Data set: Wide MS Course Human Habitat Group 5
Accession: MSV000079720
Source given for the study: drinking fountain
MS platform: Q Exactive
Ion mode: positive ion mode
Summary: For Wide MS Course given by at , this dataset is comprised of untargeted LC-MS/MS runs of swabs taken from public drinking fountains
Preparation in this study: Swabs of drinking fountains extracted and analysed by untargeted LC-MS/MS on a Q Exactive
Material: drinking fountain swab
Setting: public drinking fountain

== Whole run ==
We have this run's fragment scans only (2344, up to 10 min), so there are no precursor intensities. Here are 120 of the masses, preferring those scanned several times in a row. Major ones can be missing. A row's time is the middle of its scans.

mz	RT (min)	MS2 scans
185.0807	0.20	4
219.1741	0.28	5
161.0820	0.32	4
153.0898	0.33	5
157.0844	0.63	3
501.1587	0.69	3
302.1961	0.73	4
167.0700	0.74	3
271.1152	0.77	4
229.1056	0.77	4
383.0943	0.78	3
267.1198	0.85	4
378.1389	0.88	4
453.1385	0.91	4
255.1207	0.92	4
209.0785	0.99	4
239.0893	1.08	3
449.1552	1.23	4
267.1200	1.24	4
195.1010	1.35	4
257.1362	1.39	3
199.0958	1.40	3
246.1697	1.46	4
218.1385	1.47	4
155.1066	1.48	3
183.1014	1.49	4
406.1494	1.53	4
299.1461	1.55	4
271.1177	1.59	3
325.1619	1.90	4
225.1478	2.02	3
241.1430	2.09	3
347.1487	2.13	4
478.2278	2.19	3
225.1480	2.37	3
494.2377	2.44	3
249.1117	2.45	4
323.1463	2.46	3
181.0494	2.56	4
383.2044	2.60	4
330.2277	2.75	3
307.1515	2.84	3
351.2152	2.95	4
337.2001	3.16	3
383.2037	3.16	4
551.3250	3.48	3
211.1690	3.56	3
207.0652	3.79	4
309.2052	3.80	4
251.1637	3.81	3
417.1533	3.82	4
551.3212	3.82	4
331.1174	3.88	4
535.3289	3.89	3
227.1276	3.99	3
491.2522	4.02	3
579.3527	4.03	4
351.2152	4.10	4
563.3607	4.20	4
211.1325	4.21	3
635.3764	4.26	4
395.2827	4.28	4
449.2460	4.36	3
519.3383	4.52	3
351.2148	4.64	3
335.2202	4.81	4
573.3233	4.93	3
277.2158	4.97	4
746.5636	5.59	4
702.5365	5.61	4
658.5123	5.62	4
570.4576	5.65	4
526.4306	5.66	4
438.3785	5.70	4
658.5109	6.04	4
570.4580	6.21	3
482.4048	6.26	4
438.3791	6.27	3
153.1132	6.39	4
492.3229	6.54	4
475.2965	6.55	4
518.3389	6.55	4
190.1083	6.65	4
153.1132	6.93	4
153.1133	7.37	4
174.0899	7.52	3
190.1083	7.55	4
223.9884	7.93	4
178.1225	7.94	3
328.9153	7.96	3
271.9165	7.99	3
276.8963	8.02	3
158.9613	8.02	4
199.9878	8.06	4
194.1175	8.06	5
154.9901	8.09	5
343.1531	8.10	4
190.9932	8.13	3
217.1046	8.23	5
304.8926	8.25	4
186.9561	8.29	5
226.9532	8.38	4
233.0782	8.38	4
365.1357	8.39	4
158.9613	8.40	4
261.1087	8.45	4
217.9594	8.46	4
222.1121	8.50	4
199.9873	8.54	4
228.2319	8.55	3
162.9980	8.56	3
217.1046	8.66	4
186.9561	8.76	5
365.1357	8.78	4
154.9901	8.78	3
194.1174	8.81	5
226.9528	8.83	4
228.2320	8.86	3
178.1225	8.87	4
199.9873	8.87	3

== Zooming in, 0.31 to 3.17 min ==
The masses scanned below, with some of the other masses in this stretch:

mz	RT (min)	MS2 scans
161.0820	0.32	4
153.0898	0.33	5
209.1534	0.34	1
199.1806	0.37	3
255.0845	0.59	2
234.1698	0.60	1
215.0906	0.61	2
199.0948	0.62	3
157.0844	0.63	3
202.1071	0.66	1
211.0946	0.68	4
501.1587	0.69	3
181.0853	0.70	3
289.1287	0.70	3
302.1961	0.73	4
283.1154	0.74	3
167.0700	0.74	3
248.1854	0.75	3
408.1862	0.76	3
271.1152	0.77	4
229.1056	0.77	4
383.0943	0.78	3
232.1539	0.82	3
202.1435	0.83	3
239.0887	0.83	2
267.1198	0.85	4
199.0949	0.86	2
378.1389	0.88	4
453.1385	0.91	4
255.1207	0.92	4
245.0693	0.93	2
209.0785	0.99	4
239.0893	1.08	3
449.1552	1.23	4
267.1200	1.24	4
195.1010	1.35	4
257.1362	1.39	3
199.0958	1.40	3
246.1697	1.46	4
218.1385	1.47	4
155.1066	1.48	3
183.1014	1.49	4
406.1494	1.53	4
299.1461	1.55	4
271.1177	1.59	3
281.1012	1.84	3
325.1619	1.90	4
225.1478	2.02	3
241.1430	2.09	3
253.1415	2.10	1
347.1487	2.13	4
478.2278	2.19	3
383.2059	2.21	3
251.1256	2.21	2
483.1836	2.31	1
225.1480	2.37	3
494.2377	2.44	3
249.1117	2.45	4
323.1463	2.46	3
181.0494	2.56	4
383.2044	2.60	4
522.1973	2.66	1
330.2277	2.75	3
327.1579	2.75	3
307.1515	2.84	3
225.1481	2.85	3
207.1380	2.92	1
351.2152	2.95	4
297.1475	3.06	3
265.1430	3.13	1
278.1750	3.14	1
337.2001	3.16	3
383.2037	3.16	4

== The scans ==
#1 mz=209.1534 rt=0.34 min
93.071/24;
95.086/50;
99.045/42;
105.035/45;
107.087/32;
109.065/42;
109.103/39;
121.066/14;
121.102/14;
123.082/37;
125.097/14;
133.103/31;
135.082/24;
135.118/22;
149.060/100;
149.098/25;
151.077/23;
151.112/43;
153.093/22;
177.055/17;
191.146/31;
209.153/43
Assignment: Ion formula C13H21O2+; adduct and structure open. This scan alone may not settle the call.

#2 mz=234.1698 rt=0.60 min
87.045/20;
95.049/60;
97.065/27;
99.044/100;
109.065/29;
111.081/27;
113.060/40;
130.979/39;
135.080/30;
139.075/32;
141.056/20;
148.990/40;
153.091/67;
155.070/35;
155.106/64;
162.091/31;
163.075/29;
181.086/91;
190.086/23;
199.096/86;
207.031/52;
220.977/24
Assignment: Ion C11H24NO4+, likely [M+NH4]+ of C11H20O4; structure open.

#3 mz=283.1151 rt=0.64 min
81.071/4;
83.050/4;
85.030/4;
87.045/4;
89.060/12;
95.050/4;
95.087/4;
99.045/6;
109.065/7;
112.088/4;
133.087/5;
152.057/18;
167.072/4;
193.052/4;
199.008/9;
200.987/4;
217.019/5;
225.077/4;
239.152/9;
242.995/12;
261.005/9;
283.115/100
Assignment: Ion formula probably C12H20NaO6+. This spectrum alone may not be enough to confirm it.

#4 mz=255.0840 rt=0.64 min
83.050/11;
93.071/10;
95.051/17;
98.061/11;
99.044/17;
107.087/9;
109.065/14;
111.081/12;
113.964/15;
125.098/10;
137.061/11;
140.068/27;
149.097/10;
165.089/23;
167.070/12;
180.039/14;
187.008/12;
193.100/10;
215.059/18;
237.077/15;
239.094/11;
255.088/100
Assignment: Fragments with one fitting formula: 111.081 C7H11O+, 109.065 C7H9O+, 99.044 C5H7O2+.

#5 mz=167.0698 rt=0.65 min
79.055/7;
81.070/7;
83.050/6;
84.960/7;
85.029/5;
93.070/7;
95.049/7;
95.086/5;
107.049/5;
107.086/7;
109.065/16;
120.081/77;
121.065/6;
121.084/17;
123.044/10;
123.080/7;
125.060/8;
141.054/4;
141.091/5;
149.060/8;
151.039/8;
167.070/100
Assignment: Neutral losses: H2O to 149.060, C2H2O to 125.060. Fragments with one fitting formula: 141.054 C7H9O3+, 125.060 C7H9O2+, 123.044 C7H7O2+, 121.065 C8H9O+, 109.065 C7H9O+, 107.086 C8H11+, 107.049 C7H7O+, 95.086 C7H11+, 95.049 C6H7O+, 93.070 C7H9+, 85.029 C4H5O2+, 83.050 C5H7O+, 81.070 C6H9+, 79.055 C6H7+.

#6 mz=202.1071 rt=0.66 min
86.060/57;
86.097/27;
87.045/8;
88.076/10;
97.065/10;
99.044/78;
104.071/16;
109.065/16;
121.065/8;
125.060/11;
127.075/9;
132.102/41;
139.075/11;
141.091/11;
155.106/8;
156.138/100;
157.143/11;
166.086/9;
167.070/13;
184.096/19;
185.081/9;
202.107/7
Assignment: Ion formula C9H16NO4+; adduct and structure open. Possibly formed in the source.
Peak assignments:
202.107 = precursor
185.081 = C9H13O4+ (loss of NH3)
184.096 = C9H14NO3+ (loss of H2O)
167.070 = C9H11O3+ (loss of H2O + NH3)
166.086 = C9H12NO2+ (loss of 2 H2O)
141.091 = C8H13O2+ (loss of CH3NO2)
139.075 = C8H11O2+ (loss of CH5NO2)
132.102 = C6H14NO2+ (loss of C3H2O2)
127.075 = C7H11O2+ (loss of C2H5NO2)
125.060 = C7H9O2+ (loss of C2H7NO2)
121.065 = C8H9O+
109.065 = C7H9O+ (loss of C2H7NO3)
104.071 = C4H10NO2+ (loss of C5H6O2)
99.044 = C5H7O2+
97.065 = C6H9O+
88.076 = C4H10NO+
87.045 = C4H7O2+
86.097 = C5H12N+
86.060 = C4H8NO+

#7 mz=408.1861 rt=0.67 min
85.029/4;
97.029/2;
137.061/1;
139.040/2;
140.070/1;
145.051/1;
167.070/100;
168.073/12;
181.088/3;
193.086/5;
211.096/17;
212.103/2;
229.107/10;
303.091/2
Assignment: [M+NH4]+ of C17H26O10; a weak lead is COc1cc(CC(O)CO)cc(OC)c1OC1OC(CO)C(O)C(O)C1O or something close to it.
Peak assignments:
229.107 = C11H17O5+
211.096 = C11H15O4+
193.086 = C11H13O3+
167.070 = C9H11O3+

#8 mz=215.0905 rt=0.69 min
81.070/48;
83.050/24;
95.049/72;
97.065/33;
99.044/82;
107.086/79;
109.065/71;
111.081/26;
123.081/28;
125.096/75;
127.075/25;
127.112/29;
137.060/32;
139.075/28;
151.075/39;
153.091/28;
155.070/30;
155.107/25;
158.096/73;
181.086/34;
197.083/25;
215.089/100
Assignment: Neutral losses: C2H4O2 to 155.070, CH2O2 + H2O to 151.075, C5H8O4 to 83.050. Fragments with one fitting formula: 155.107 C9H15O2+, 155.070 C8H11O3+, 127.112 C8H15O+, 127.075 C7H11O2+, 111.081 C7H11O+, 109.065 C7H9O+, 107.086 C8H11+, 99.044 C5H7O2+, 97.065 C6H9O+, 95.049 C6H7O+, 83.050 C5H7O+, 81.070 C6H9+.

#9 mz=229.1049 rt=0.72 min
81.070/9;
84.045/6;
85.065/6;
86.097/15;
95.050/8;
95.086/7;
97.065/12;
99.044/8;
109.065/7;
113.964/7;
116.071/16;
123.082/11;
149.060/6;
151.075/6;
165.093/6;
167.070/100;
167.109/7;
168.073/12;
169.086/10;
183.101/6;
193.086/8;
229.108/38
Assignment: Fragments with one fitting formula: 86.097 C5H12N+, 85.065 C5H9O+, 84.045 C4H6NO+.

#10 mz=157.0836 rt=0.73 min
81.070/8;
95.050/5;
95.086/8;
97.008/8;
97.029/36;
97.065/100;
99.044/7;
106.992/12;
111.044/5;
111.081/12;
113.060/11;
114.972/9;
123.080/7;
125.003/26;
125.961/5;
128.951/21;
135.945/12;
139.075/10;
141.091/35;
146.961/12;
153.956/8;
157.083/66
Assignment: Ion formula probably C6H14NaO3+. This spectrum alone may not be enough to confirm it.

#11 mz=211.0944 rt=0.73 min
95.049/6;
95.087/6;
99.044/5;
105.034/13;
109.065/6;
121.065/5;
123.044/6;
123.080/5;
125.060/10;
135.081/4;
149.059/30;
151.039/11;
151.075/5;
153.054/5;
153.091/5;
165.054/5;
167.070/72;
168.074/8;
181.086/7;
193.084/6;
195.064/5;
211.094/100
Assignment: Ion formula probably C9H16NaO4+. This spectrum alone may not be enough to confirm it.

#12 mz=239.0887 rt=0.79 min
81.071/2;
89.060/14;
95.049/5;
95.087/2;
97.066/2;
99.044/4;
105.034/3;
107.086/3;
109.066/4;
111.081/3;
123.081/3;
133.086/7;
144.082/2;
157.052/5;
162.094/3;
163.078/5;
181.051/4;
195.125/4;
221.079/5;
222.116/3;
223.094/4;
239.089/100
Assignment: Ion formula C10H16NaO5+; adduct and structure open. This scan alone may not settle the call.

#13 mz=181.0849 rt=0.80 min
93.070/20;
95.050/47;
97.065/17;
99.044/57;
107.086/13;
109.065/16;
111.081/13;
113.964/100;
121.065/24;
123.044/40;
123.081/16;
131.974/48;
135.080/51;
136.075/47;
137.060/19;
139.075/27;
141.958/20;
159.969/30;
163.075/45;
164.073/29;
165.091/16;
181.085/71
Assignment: Ion formula probably C10H13O3+. This scan alone may not settle the call.
Peak assignments:
181.085 = precursor
163.075 = C10H11O2+ (loss of H2O)
139.075 = C8H11O2+ (loss of C2H2O)
137.060 = C8H9O2+ (loss of C2H4O)
123.044 = C7H7O2+ (loss of C3H6O)
121.065 = C8H9O+ (loss of C2H4O2)
111.081 = C7H11O+ (loss of C3H2O2)
109.065 = C7H9O+ (loss of C3H4O2)
107.086 = C8H11+ (loss of C2H2O3)
99.044 = C5H7O2+ (loss of C5H6O)
97.065 = C6H9O+ (loss of C4H4O2)
95.050 = C6H7O+ (loss of C4H6O2)
93.070 = C7H9+ (loss of C3H4O3)

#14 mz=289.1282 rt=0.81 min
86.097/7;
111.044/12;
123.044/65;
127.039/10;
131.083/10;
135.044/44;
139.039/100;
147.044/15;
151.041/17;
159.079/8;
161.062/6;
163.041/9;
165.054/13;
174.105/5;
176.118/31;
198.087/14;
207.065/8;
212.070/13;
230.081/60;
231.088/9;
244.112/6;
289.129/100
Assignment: Ion C14H17N4O3+, likely [M+H]+ of C14H16N4O3; structure open.
Peak assignments:
289.129 = precursor
231.088 = C11H11N4O2+ (loss of C3H6O)
230.081 = C13H12NO3+ (loss of CH5N3)
212.070 = C13H10NO2+ (loss of CH7N3O)
198.087 = C8H12N3O3+ (loss of C6H5N)
176.118 = C10H14N3+
165.054 = C9H9O3+
147.044 = C9H7O2+
139.039 = C7H7O3+
135.044 = C8H7O2+
127.039 = C6H7O3+
123.044 = C7H7O2+
111.044 = C6H7O2+
86.097 = C5H12N+

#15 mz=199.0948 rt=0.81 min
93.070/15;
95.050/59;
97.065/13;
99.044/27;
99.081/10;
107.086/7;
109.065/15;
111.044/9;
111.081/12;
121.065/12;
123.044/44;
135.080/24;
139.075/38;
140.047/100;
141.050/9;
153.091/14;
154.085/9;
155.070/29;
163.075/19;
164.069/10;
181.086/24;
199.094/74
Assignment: Neutral losses: H2O to 181.086, 2 H2O to 163.075. Fragments with one fitting formula: 155.070 C8H11O3+, 123.044 C7H7O2+, 121.065 C8H9O+, 111.081 C7H11O+, 111.044 C6H7O2+, 109.065 C7H9O+, 107.086 C8H11+, 99.081 C6H11O+.

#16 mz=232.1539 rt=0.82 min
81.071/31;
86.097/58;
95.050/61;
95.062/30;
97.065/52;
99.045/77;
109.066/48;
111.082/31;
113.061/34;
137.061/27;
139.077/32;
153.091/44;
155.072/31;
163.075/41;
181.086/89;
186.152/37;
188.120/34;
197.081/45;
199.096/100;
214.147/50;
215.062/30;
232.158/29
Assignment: Ion formula C11H22NO4+; adduct and structure open. This scan alone may not settle the call.

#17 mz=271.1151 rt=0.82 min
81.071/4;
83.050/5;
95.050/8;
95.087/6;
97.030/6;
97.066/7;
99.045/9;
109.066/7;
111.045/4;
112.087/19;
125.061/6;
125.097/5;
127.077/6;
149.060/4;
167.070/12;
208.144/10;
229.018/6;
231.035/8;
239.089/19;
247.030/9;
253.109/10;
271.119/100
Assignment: Reads as inorganic or metal-containing ion. This scan alone may not settle the call.

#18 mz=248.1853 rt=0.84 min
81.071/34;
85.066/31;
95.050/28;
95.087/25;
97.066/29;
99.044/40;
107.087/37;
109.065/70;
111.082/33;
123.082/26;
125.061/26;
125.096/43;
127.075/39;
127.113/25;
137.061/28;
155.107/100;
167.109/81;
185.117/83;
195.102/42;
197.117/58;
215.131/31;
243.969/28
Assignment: Ion C12H26NO4+, likely [M+NH4]+ of C12H22O4; structure open.

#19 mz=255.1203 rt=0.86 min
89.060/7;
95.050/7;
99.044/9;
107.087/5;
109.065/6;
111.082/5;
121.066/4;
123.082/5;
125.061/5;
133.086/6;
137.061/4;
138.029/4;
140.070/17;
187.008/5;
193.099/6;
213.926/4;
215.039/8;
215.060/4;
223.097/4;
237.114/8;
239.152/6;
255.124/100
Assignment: Fragments with one fitting formula: 99.044 C5H7O2+, 89.060 C4H9O2+.

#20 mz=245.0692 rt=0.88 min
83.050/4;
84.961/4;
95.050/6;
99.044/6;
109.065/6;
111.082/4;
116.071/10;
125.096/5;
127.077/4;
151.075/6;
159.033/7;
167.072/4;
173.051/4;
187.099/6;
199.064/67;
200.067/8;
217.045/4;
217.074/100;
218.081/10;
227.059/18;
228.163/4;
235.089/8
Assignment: Reads as metal adduct ion. This scan alone may not settle the call.

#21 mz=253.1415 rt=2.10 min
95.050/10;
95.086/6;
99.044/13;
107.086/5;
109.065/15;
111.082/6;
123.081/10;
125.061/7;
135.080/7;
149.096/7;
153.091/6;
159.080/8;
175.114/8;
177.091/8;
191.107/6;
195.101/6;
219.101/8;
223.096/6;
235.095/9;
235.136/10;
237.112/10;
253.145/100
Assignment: Fragments with one fitting formula: 99.044 C5H7O2+, 95.086 C7H11+.

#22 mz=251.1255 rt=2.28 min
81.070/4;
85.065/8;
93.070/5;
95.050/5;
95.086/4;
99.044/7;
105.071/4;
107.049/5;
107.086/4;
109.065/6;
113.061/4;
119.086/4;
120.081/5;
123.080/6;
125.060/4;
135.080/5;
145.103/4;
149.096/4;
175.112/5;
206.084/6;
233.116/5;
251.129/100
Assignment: Fragments with one fitting formula: 125.060 C7H9O2+, 120.081 C8H10N+, 109.065 C7H9O+, 107.086 C8H11+, 99.044 C5H7O2+, 95.086 C7H11+, 95.050 C6H7O+, 93.070 C7H9+, 85.065 C5H9O+, 81.070 C6H9+.

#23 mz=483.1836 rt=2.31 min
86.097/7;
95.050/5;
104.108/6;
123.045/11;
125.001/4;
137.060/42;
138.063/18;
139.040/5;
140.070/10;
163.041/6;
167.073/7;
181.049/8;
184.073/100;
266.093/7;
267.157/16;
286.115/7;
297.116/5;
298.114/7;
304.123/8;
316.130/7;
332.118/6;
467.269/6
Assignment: Fragments with one fitting formula: 123.045 C7H7O2+, 86.097 C5H12N+.

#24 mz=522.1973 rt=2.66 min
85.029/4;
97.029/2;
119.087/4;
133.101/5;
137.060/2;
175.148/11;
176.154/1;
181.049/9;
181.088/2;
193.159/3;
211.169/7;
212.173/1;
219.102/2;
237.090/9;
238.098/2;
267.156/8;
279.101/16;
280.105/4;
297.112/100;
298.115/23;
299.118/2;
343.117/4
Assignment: Ion formula probably C25H32NO11+.
Peak assignments:
297.112 = C18H17O4+
279.101 = C18H15O3+
237.090 = C16H13O2+
211.169 = C13H23O2+
181.049 = C9H9O4+
175.148 = C13H19+

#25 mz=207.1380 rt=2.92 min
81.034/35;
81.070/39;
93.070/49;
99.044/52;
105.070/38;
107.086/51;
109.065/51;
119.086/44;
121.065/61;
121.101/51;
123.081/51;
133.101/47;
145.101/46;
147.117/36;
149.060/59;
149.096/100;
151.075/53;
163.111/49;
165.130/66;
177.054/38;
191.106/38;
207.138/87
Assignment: Ion C13H19O2+, likely [M+H]+ of C13H18O2; structure open.
Peak assignments:
207.138 = precursor
191.106 = C12H15O2+ (loss of CH4)
163.111 = C11H15O+ (loss of C2H4O)
151.075 = C9H11O2+ (loss of C4H8)
149.060 = C9H9O2+ (loss of C4H10)
147.117 = C11H15+ (loss of C2H4O2)
145.101 = C11H13+ (loss of C2H6O2)
121.065 = C8H9O+ (loss of C5H10O)
119.086 = C9H11+ (loss of C4H8O2)
109.065 = C7H9O+ (loss of C6H10O)
107.086 = C8H11+
105.070 = C8H9+
99.044 = C5H7O2+
93.070 = C7H9+
81.070 = C6H9+
81.034 = C5H5O+
Structure candidates for C13H18O2 [M+H]+, most likely first:
4-Oxo-b-ionone, CC(=O)C=CC1=C(C)C(=O)CCC1(C)C, p=0.07
CC1=CCC2(O1)C(C)=CC(=O)CC2(C)C, p=0.06
3,5,5-trimethyl-4-[(E)-3-oxobut-1-enyl]cyclohex-3-en-1-one, CC(=O)C=CC1=C(C)CC(=O)CC1(C)C, p=0.05
other, p=0.82

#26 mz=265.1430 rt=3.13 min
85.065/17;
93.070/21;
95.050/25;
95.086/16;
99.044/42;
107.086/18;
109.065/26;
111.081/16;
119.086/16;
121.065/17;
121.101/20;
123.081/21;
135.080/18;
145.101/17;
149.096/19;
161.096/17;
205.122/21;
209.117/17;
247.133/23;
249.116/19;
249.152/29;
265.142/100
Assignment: Neutral losses: H2O to 247.133, C2H4O2 to 205.122, C6H10O4 to 119.086. Fragments with one fitting formula: 145.101 C11H13+, 121.065 C8H9O+, 119.086 C9H11+, 111.081 C7H11O+, 109.065 C7H9O+, 107.086 C8H11+, 99.044 C5H7O2+, 95.086 C7H11+, 95.050 C6H7O+, 93.070 C7H9+, 85.065 C5H9O+.

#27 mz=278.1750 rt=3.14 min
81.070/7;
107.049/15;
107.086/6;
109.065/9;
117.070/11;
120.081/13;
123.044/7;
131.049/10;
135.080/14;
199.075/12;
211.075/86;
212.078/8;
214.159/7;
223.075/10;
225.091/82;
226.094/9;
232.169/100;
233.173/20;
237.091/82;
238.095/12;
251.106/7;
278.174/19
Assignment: Ion C16H24NO3+, likely [M+H]+ of C16H23NO3; structure open. Much of the strong signal is not assigned to this ion.

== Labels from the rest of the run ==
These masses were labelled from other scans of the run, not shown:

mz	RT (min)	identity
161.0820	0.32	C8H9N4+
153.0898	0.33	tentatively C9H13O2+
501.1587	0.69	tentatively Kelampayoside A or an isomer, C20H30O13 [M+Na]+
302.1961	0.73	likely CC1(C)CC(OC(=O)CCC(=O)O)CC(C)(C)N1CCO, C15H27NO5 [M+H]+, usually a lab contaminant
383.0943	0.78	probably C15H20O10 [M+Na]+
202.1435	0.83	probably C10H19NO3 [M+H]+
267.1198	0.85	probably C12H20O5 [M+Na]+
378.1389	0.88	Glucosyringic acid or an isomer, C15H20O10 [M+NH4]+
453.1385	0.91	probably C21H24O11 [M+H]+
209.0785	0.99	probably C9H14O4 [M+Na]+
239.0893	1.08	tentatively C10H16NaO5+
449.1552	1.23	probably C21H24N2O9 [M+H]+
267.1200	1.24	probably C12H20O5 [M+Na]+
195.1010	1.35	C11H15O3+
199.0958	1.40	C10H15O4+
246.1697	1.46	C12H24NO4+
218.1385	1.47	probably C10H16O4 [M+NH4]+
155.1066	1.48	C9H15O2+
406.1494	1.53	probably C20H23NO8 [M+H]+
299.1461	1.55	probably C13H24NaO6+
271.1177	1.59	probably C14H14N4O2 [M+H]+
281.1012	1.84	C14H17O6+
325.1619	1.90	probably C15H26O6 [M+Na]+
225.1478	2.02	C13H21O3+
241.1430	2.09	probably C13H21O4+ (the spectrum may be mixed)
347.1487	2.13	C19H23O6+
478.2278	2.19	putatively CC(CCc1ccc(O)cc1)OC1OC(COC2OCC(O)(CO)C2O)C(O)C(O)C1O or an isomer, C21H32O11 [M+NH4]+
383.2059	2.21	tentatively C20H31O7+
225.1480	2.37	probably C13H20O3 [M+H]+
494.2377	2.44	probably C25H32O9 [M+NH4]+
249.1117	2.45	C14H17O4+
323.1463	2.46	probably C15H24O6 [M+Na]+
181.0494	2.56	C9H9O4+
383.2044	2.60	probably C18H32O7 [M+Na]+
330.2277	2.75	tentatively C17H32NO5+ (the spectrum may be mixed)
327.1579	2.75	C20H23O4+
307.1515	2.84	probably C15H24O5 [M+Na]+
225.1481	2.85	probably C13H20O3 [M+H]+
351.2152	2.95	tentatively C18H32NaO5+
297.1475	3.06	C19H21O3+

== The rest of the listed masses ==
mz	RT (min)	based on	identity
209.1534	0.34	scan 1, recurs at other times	probably C13H21O2+ (perhaps background, or a peak's tail)
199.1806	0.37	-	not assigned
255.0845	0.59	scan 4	not assigned
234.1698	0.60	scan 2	probably C11H20O4 [M+NH4]+
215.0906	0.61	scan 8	not assigned
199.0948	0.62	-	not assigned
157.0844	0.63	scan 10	tentatively C6H14NaO3+
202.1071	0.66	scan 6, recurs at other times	C9H16NO4+ (perhaps background, or a peak's tail)
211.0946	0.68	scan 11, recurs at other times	tentatively C9H16NaO4+ (perhaps background, or a peak's tail)
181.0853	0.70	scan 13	tentatively C10H13O3+
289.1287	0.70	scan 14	probably C14H16N4O3 [M+H]+
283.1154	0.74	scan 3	tentatively C12H20NaO6+
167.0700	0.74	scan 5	not assigned
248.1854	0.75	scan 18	probably C12H22O4 [M+NH4]+
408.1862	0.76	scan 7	tentatively COc1cc(CC(O)CO)cc(OC)c1OC1OC(CO)C(O)C(O)C1O or an isomer, C17H26O10 [M+NH4]+
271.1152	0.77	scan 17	probably an inorganic or metal-containing ion
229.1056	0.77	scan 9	not assigned
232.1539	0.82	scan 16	probably C11H22NO4+
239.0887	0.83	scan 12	probably C10H16NaO5+
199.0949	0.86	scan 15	not assigned
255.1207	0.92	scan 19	not assigned
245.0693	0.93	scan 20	probably a metal adduct ion
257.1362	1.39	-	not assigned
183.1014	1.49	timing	probably [M+H-H2O]+ of the molecule that gives 218.1385 (C10H16O4)
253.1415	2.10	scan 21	not assigned
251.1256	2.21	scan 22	not assigned
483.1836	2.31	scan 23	not assigned
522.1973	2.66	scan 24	tentatively C25H32NO11+
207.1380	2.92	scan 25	probably C13H18O2 [M+H]+
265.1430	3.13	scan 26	not assigned
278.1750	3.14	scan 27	probably C16H23NO3 [M+H]+ (the spectrum may be mixed)
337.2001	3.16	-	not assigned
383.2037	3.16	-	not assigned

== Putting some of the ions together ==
- At 1.47 min, 2 masses probably come from one molecule, C10H16O4: 218.1385 [M+NH4]+ and 183.1014 [M+H-H2O]+.